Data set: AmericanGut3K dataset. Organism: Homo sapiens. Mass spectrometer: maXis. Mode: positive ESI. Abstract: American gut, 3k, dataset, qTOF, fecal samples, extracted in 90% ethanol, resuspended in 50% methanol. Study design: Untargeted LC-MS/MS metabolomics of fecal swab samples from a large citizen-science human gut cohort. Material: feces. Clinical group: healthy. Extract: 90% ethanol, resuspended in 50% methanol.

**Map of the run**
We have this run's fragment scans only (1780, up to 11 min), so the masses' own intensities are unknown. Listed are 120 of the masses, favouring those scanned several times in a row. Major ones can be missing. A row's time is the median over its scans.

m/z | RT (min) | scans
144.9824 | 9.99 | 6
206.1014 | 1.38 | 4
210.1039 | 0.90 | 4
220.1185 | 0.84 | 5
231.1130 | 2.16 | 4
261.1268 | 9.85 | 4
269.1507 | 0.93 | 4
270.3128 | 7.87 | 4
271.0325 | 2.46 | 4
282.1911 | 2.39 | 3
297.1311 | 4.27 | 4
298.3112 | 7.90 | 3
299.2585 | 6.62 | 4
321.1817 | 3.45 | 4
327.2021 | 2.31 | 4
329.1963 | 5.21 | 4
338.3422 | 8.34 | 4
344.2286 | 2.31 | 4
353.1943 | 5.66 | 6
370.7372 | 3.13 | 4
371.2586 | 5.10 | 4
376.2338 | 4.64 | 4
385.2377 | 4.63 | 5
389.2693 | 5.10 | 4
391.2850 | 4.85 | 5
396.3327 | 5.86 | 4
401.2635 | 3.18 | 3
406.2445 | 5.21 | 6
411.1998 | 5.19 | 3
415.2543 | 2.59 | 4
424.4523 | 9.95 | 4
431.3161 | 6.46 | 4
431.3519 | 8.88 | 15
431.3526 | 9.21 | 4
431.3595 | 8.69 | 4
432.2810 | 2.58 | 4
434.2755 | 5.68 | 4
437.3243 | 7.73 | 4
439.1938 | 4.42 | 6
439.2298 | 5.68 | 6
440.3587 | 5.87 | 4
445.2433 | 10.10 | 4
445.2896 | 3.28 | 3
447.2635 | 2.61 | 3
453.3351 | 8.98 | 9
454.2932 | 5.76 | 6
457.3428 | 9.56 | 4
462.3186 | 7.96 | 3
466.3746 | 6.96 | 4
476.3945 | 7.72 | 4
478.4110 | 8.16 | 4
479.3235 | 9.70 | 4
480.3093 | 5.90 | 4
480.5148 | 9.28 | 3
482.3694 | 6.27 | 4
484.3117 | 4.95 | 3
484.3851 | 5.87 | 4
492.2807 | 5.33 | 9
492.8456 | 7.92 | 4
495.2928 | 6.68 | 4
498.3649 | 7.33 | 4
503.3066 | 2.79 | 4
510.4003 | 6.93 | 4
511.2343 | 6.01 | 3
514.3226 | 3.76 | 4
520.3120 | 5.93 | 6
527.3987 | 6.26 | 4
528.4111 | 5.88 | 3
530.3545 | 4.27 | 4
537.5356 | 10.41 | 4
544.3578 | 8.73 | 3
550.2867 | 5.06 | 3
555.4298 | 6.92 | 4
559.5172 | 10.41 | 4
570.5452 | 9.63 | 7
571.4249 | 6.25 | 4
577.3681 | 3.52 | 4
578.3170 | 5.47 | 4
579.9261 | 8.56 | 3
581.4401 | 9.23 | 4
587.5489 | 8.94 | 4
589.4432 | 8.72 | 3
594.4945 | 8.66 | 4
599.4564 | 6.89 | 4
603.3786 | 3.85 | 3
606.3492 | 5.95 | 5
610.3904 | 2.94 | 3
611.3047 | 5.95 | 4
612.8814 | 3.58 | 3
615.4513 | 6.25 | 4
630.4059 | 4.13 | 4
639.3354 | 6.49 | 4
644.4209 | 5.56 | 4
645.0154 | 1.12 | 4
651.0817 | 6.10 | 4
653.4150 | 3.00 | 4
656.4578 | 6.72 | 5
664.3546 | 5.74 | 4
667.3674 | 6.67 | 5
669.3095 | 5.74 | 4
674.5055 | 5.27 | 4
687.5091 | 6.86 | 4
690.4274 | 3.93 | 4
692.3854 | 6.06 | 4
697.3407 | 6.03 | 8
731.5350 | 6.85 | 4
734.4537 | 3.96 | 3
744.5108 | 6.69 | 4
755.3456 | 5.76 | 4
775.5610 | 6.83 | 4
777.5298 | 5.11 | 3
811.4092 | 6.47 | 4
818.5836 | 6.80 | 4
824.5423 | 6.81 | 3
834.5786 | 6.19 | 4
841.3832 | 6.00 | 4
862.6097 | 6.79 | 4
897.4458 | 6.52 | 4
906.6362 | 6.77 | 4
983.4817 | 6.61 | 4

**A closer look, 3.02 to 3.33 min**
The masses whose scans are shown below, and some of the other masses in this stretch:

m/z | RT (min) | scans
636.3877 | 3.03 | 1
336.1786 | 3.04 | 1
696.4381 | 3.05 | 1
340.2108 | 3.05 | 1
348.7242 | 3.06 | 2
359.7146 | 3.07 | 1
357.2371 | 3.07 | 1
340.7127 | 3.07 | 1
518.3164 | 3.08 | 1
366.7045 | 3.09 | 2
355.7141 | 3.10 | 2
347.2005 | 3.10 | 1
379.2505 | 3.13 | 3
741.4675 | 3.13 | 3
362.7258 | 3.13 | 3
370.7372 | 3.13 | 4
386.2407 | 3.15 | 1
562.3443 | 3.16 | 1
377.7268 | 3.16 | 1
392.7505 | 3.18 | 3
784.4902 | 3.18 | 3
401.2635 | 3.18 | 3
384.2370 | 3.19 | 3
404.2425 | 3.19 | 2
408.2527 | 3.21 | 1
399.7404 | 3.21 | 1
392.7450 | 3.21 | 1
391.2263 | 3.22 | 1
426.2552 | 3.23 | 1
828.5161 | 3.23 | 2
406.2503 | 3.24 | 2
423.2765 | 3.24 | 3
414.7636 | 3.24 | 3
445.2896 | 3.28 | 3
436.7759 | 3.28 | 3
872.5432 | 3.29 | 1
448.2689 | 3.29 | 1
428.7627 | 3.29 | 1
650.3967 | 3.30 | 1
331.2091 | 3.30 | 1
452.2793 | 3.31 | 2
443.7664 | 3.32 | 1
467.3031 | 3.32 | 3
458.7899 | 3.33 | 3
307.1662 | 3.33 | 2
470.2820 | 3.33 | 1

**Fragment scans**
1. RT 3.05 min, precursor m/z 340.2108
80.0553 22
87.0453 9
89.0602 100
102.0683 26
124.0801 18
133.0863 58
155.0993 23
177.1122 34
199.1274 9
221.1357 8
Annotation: Fragments with one fitting formula: 89.0602 C4H9O2+. Often a marker: 89.0602 (polyethylene glycol unit); isomers are possible. Ranked ion formulas (unconfirmed): C18H30NO5+ 0.48.

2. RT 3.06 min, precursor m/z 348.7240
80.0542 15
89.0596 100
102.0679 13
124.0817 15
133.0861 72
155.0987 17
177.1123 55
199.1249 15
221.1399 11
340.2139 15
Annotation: Fragments with one fitting formula: 89.0596 C4H9O2+. Often a marker: 89.0596 (polyethylene glycol unit); isomers are possible.

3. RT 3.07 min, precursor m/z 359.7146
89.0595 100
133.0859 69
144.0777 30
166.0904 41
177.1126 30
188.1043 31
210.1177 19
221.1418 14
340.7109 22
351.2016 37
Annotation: Fragments with one fitting formula: 89.0595 C4H9O2+. Often a marker: 89.0595 (polyethylene glycol unit); isomers are possible.

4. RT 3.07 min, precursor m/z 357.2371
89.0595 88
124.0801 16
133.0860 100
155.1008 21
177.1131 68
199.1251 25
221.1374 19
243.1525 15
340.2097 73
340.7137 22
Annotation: Losses from the precursor: NH3 to 340.2097. Fragments with one fitting formula: 89.0595 C4H9O2+. Often a marker: 89.0595 (polyethylene glycol unit); isomers are possible.

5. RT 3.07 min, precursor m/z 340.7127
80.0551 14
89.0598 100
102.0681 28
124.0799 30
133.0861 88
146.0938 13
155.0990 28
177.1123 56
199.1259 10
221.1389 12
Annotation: Fragments with one fitting formula: 89.0598 C4H9O2+. Often a marker: 89.0598 (polyethylene glycol unit); isomers are possible.

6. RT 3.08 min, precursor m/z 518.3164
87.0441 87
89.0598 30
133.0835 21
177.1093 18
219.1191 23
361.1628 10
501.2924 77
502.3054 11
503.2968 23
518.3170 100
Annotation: Best ion formula, uncertain: C22H48NO12+. A better scan would help confirm this.
Fragment ions: m/z 518.3170 C22H48NO12+ (precursor); m/z 501.2924 C22H45O12+; m/z 89.0598 C4H9O2+; m/z 87.0441 C4H7O2+

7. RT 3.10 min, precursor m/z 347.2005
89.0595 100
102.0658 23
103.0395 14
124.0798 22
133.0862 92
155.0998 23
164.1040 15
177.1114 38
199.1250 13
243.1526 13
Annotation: Probably not a sample metabolite as such: magnesium adduct ion, MgC18H31N2OS+.

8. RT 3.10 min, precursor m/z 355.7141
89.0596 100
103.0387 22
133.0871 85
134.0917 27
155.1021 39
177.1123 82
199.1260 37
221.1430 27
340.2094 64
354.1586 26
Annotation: Fragments with one fitting formula: 103.0387 C4H7O3+, 89.0596 C4H9O2+. Often a marker: 89.0596 (polyethylene glycol unit); isomers are possible.

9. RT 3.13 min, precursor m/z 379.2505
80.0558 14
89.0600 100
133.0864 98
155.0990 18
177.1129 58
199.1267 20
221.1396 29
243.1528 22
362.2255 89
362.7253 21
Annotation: Best ion formula, uncertain: C22H35O5+. A better scan would help confirm this.

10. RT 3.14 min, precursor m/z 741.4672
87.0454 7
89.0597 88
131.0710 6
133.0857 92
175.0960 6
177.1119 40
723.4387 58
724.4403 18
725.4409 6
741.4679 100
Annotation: Fragments with one fitting formula: 131.0710 C6H11O3+, 89.0597 C4H9O2+. Often a marker: 89.0597 (polyethylene glycol unit); isomers are possible.

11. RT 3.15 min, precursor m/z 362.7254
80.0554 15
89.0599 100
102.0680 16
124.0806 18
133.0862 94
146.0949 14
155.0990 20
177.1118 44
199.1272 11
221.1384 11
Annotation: Fragments with one fitting formula: 89.0599 C4H9O2+. Often a marker: 89.0599 (polyethylene glycol unit); isomers are possible.

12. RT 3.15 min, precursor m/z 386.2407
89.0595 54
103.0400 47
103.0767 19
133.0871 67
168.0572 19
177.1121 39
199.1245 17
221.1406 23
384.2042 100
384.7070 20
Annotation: Fragments with one fitting formula: 89.0595 C4H9O2+. Often a marker: 89.0595 (polyethylene glycol unit); isomers are possible.

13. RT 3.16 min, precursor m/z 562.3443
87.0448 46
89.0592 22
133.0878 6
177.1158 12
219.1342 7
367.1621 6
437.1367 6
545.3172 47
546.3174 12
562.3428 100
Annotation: Ion C24H52NO13+, likely [M+NH4]+ of C24H48O13; structure open. Class: Organooxygen compounds. A better scan would help confirm this.
Fragment ions: m/z 562.3428 C24H52NO13+ (precursor); m/z 545.3172 C24H49O13+; m/z 89.0592 C4H9O2+; m/z 87.0448 C4H7O2+
Candidates for C24H48O13 [M+NH4]+, with the chance of each: 0.19 CC(=O)OCCOCCOCCOCCOCCOCCOCCOCCOCCOCCOCCO (in silico); 0.81 something else

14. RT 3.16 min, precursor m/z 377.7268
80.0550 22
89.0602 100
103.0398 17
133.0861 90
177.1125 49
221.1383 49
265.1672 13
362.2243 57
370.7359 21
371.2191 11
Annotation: Fragments with one fitting formula: 103.0398 C4H7O3+, 89.0602 C4H9O2+. Often a marker: 89.0602 (polyethylene glycol unit); isomers are possible.

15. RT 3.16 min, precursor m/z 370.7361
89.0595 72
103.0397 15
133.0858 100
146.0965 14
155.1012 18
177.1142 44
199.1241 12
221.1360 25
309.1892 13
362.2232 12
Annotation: Fragments with one fitting formula: 146.0965 C10H12N+, 103.0397 C4H7O3+, 89.0595 C4H9O2+. Often a marker: 89.0595 (polyethylene glycol unit); isomers are possible.

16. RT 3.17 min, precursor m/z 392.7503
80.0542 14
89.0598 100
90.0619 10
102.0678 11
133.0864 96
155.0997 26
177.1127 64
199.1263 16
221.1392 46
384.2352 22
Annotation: Fragments with one fitting formula: 89.0598 C4H9O2+. Often a marker: 89.0598 (polyethylene glycol unit); isomers are possible.

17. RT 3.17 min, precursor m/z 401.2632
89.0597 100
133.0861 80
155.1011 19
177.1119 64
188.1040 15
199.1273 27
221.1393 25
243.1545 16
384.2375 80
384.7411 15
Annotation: Best ion formula, uncertain: C20H37N2O6+. A better scan would help confirm this.
Fragment ions: m/z 384.2375 C20H34NO6+; m/z 221.1393 C10H21O5+; m/z 177.1119 C8H17O4+; m/z 89.0597 C4H9O2+

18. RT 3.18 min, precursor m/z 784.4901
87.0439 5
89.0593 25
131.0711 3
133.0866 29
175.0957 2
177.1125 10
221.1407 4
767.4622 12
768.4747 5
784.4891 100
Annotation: [M+NH4]+ of C34H70O18, probably HO-PEG17-OH, OCCOCCOCCOCCOCCOCCOCCOCCOCCOCCOCCOCCOCCOCCOCCOCCOCCO. Class: Organooxygen compounds.
Fragment ions: m/z 784.4891 C34H74NO18+ (precursor); m/z 767.4622 C34H71O18+; m/z 221.1407 C13H19NO2+•; m/z 177.1125 C8H17O4+ (*CCOCCOCCOCCO); m/z 175.0957 C8H15O4+; m/z 89.0593 C4H9O2+ (*CCOCCO); m/z 87.0439 C4H7O2+
Candidates for C34H70O18 [M+NH4]+, with the chance of each: 0.80 HO-PEG17-OH, OCCOCCOCCOCCOCCOCCOCCOCCOCCOCCOCCOCCOCCOCCOCCOCCOCCO; 0.20 something else

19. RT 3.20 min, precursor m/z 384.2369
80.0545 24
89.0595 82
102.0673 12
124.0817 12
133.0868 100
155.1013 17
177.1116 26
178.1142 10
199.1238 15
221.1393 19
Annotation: Best ion formula, uncertain: C20H34NO6+. A better scan would help confirm this.

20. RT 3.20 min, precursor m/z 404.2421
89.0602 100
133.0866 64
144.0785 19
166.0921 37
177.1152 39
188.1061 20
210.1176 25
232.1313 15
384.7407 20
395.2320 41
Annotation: Fragments with one fitting formula: 89.0602 C4H9O2+. Often a marker: 89.0602 (polyethylene glycol unit); isomers are possible.

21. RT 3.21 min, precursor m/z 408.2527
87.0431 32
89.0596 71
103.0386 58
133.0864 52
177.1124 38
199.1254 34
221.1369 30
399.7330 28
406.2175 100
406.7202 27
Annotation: Fragments with one fitting formula: 103.0386 C4H7O3+, 89.0596 C4H9O2+, 87.0431 C4H7O2+. Often a marker: 89.0596 (polyethylene glycol unit); isomers are possible.

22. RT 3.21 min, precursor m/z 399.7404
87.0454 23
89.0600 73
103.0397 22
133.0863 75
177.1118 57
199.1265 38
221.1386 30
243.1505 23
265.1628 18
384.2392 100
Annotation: Fragments with one fitting formula: 103.0397 C4H7O3+, 89.0600 C4H9O2+. Often a marker: 89.0600 (polyethylene glycol unit); isomers are possible.

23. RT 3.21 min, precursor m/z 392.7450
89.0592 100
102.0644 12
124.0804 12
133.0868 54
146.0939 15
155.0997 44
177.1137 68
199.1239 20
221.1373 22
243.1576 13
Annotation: Fragments with one fitting formula: 89.0592 C4H9O2+. Often a marker: 89.0592 (polyethylene glycol unit); isomers are possible.

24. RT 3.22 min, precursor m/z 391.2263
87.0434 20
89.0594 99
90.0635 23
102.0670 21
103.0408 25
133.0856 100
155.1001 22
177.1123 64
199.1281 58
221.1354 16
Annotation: Probably not a sample metabolite as such: magnesium adduct ion, MgC14H36N2O7Na+.

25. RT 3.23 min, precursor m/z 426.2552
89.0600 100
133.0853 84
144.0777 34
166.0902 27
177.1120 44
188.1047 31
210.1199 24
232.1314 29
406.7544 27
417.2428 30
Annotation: Fragments with one fitting formula: 89.0600 C4H9O2+. Often a marker: 89.0600 (polyethylene glycol unit); isomers are possible.

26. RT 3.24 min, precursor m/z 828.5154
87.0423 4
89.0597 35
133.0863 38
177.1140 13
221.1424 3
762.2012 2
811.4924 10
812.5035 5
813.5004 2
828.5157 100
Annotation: Best ion formula, uncertain: C36H78NO19+. Class: Organooxygen compounds.
Fragment ions: m/z 828.5157 C36H78NO19+ (precursor); m/z 811.4924 C36H75O19+; m/z 177.1140 C11H15NO+•; m/z 89.0597 C4H9O2+

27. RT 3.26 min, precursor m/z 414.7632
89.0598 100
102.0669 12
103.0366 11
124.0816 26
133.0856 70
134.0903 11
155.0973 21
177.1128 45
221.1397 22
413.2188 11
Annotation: Fragments with one fitting formula: 89.0598 C4H9O2+. Often a marker: 89.0598 (polyethylene glycol unit); isomers are possible.

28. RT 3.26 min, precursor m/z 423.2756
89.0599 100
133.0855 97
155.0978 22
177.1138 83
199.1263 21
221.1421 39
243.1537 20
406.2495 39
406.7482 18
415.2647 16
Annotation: Losses from the precursor: NH3 to 406.2495. Fragments with one fitting formula: 89.0599 C4H9O2+. Often a marker: 89.0599 (polyethylene glycol unit); isomers are possible.

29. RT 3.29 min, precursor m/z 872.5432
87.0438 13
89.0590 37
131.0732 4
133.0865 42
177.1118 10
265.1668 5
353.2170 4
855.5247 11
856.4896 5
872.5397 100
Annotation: Tentatively OCCOCCOCCOCCOCCOCCOCCOCCOCCOCCOCCOCCOCCOCCOCCOCCOCCOCCOCCO (C38H78O20, [M+NH4]+). Class: Organooxygen compounds.
Fragment ions: m/z 872.5397 C38H82NO20+ (precursor); m/z 353.2170 C16H33O8+; m/z 265.1668 C15H23NO3+•; m/z 177.1118 C8H17O4+; m/z 89.0590 C4H9O2+; m/z 87.0438 C4H7O2+
Candidates for C38H78O20 [M+NH4]+, with the chance of each: 0.65 OCCOCCOCCOCCOCCOCCOCCOCCOCCOCCOCCOCCOCCOCCOCCOCCOCCOCCOCCO; 0.35 something else

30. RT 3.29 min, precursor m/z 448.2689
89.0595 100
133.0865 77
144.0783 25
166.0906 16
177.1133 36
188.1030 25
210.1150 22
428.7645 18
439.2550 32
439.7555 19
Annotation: Fragments with one fitting formula: 89.0595 C4H9O2+. Often a marker: 89.0595 (polyethylene glycol unit); isomers are possible.

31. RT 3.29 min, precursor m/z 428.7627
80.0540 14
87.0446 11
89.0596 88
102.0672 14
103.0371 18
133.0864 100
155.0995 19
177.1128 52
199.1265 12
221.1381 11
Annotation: Fragments with one fitting formula: 89.0596 C4H9O2+, 87.0446 C4H7O2+. Often a marker: 89.0596 (polyethylene glycol unit); isomers are possible.

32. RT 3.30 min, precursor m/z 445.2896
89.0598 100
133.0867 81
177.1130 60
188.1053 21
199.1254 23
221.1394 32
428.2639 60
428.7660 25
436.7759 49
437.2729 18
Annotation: Losses from the precursor: NH3 to 428.2639. Fragments with one fitting formula: 89.0598 C4H9O2+. Often a marker: 89.0598 (polyethylene glycol unit); isomers are possible.

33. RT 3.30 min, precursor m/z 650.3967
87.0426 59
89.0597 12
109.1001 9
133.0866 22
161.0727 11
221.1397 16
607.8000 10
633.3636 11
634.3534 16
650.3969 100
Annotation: Best ion formula, uncertain: C28H60NO15+.

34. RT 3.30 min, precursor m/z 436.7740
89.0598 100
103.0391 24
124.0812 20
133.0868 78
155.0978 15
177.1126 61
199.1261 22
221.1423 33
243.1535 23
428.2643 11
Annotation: Fragments with one fitting formula: 103.0391 C4H7O3+, 89.0598 C4H9O2+. Often a marker: 89.0598 (polyethylene glycol unit); isomers are possible.

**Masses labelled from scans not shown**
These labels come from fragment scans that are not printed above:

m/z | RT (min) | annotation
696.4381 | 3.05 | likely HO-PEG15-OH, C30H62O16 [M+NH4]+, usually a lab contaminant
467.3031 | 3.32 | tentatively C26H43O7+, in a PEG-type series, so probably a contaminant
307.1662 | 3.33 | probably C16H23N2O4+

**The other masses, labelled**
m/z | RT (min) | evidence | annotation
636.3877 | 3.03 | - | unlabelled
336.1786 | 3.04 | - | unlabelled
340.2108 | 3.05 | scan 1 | unlabelled
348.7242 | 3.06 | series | probably an ethoxylated polymer, in a series with steps of C2H4O
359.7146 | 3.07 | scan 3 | unlabelled
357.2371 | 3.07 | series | probably an ethoxylated polymer, in a series with steps of C2H4O
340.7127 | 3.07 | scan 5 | unlabelled
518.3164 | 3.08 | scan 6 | tentatively C22H48NO12+
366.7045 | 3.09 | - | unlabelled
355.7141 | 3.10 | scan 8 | unlabelled
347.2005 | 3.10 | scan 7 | probably a magnesium adduct ion
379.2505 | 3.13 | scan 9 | tentatively C22H35O5+, in a PEG-type series, so probably a contaminant
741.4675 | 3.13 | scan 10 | unlabelled
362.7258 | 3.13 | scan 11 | unlabelled
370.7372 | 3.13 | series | probably an ethoxylated polymer, in a series with steps of C2H4O
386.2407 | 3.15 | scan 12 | unlabelled
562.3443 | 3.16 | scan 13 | probably C24H48O13 [M+NH4]+
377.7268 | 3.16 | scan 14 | unlabelled
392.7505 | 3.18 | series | probably an ethoxylated polymer, in a series with steps of C2H4O
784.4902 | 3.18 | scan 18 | likely HO-PEG17-OH, C34H70O18 [M+NH4]+, usually a lab contaminant
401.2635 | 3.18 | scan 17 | tentatively C20H37N2O6+
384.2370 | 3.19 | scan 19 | tentatively C20H34NO6+
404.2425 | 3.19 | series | probably an ethoxylated polymer, in a series with steps of C2H4O
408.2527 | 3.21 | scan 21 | unlabelled
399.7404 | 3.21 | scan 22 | unlabelled
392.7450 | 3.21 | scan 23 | unlabelled
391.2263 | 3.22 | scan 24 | probably a magnesium adduct ion
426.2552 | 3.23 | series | probably an ethoxylated polymer, in a series with steps of C2H4O
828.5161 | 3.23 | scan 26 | tentatively C36H78NO19+, in a PEG-type series, so probably a contaminant
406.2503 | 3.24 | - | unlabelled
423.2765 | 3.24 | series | probably an ethoxylated polymer, in a series with steps of C2H4O
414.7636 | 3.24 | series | probably an ethoxylated polymer, in a series with steps of C2H4O
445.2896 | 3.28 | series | probably an ethoxylated polymer, in a series with steps of C2H4O
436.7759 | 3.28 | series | probably an ethoxylated polymer, in a series with steps of C2H4O
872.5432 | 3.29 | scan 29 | tentatively OCCOCCOCCOCCOCCOCCOCCOCCOCCOCCOCCOCCOCCOCCOCCOCCOCCOCCOCCO, C38H78O20 [M+NH4]+, usually a lab contaminant
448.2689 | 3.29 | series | probably an ethoxylated polymer, in a series with steps of C2H4O
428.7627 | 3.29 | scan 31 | unlabelled
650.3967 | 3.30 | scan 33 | tentatively C28H60NO15+
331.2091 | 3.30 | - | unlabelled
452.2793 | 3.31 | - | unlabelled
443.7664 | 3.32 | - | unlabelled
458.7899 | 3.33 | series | probably an ethoxylated polymer, in a series with steps of C2H4O
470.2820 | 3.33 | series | probably an ethoxylated polymer, in a series with steps of C2H4O